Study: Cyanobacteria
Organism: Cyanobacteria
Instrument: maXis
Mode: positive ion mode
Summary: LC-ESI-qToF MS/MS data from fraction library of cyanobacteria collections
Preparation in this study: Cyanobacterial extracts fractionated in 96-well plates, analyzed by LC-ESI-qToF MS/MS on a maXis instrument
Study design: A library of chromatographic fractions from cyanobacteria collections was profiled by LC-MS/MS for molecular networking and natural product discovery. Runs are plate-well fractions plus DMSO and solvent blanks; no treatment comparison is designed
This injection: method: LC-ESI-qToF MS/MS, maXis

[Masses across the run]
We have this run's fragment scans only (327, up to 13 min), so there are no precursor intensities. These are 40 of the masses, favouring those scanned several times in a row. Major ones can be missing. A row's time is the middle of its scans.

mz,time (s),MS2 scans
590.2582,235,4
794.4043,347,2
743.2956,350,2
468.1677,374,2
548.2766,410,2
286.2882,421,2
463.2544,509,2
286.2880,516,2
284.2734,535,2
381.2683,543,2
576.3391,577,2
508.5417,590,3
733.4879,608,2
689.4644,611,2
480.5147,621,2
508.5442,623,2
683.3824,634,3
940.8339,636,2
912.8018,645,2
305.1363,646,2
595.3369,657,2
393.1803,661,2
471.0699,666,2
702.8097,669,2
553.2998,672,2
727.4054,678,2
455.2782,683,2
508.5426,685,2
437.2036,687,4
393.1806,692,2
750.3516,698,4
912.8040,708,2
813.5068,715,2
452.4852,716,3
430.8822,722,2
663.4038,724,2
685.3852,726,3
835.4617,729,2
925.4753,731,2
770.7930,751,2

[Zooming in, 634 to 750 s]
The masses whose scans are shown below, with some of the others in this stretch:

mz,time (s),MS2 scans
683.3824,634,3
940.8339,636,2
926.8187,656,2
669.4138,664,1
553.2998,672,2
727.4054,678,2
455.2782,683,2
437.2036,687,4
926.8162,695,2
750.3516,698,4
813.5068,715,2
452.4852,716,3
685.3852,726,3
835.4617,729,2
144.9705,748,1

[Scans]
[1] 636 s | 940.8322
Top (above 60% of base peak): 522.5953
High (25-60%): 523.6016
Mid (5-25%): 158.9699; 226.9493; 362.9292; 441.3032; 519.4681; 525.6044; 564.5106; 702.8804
Tentative composition C60H110NO6+. Confidence 0.75.
Peaks: m/z 522.5953 C36H76N+; m/z 564.5106 C39H66NO+

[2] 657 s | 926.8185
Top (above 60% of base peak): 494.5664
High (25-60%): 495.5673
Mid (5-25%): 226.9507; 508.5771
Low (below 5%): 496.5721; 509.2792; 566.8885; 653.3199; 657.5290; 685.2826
Tentative composition C59H108NO6+. Confidence 0.75.
Peaks: m/z 494.5664 C34H72N+; m/z 508.5771 C35H74N+

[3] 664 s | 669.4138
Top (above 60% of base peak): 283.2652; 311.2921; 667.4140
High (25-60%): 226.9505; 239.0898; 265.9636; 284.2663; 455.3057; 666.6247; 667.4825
Tentative composition C32H61O14+. This spectrum alone may not be enough to confirm it.

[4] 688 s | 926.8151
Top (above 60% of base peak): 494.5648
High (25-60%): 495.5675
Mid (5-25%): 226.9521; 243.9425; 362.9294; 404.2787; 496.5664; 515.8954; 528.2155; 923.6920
Tentative composition C59H108NO6+.

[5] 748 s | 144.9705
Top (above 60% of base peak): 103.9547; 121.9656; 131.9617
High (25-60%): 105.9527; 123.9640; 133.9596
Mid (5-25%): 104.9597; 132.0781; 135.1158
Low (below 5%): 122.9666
Reads as inorganic or metal-containing ion. Confidence 0.80.

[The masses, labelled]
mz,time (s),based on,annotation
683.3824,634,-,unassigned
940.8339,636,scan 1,tentatively C60H110NO6+
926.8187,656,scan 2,tentatively C59H108NO6+
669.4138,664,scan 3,tentatively C32H61O14+
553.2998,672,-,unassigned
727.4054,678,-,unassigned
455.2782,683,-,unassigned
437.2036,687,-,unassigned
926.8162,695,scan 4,tentatively C59H108NO6+
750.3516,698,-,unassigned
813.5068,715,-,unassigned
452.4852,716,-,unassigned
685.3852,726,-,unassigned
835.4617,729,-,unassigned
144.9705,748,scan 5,probably an inorganic or metal-containing ion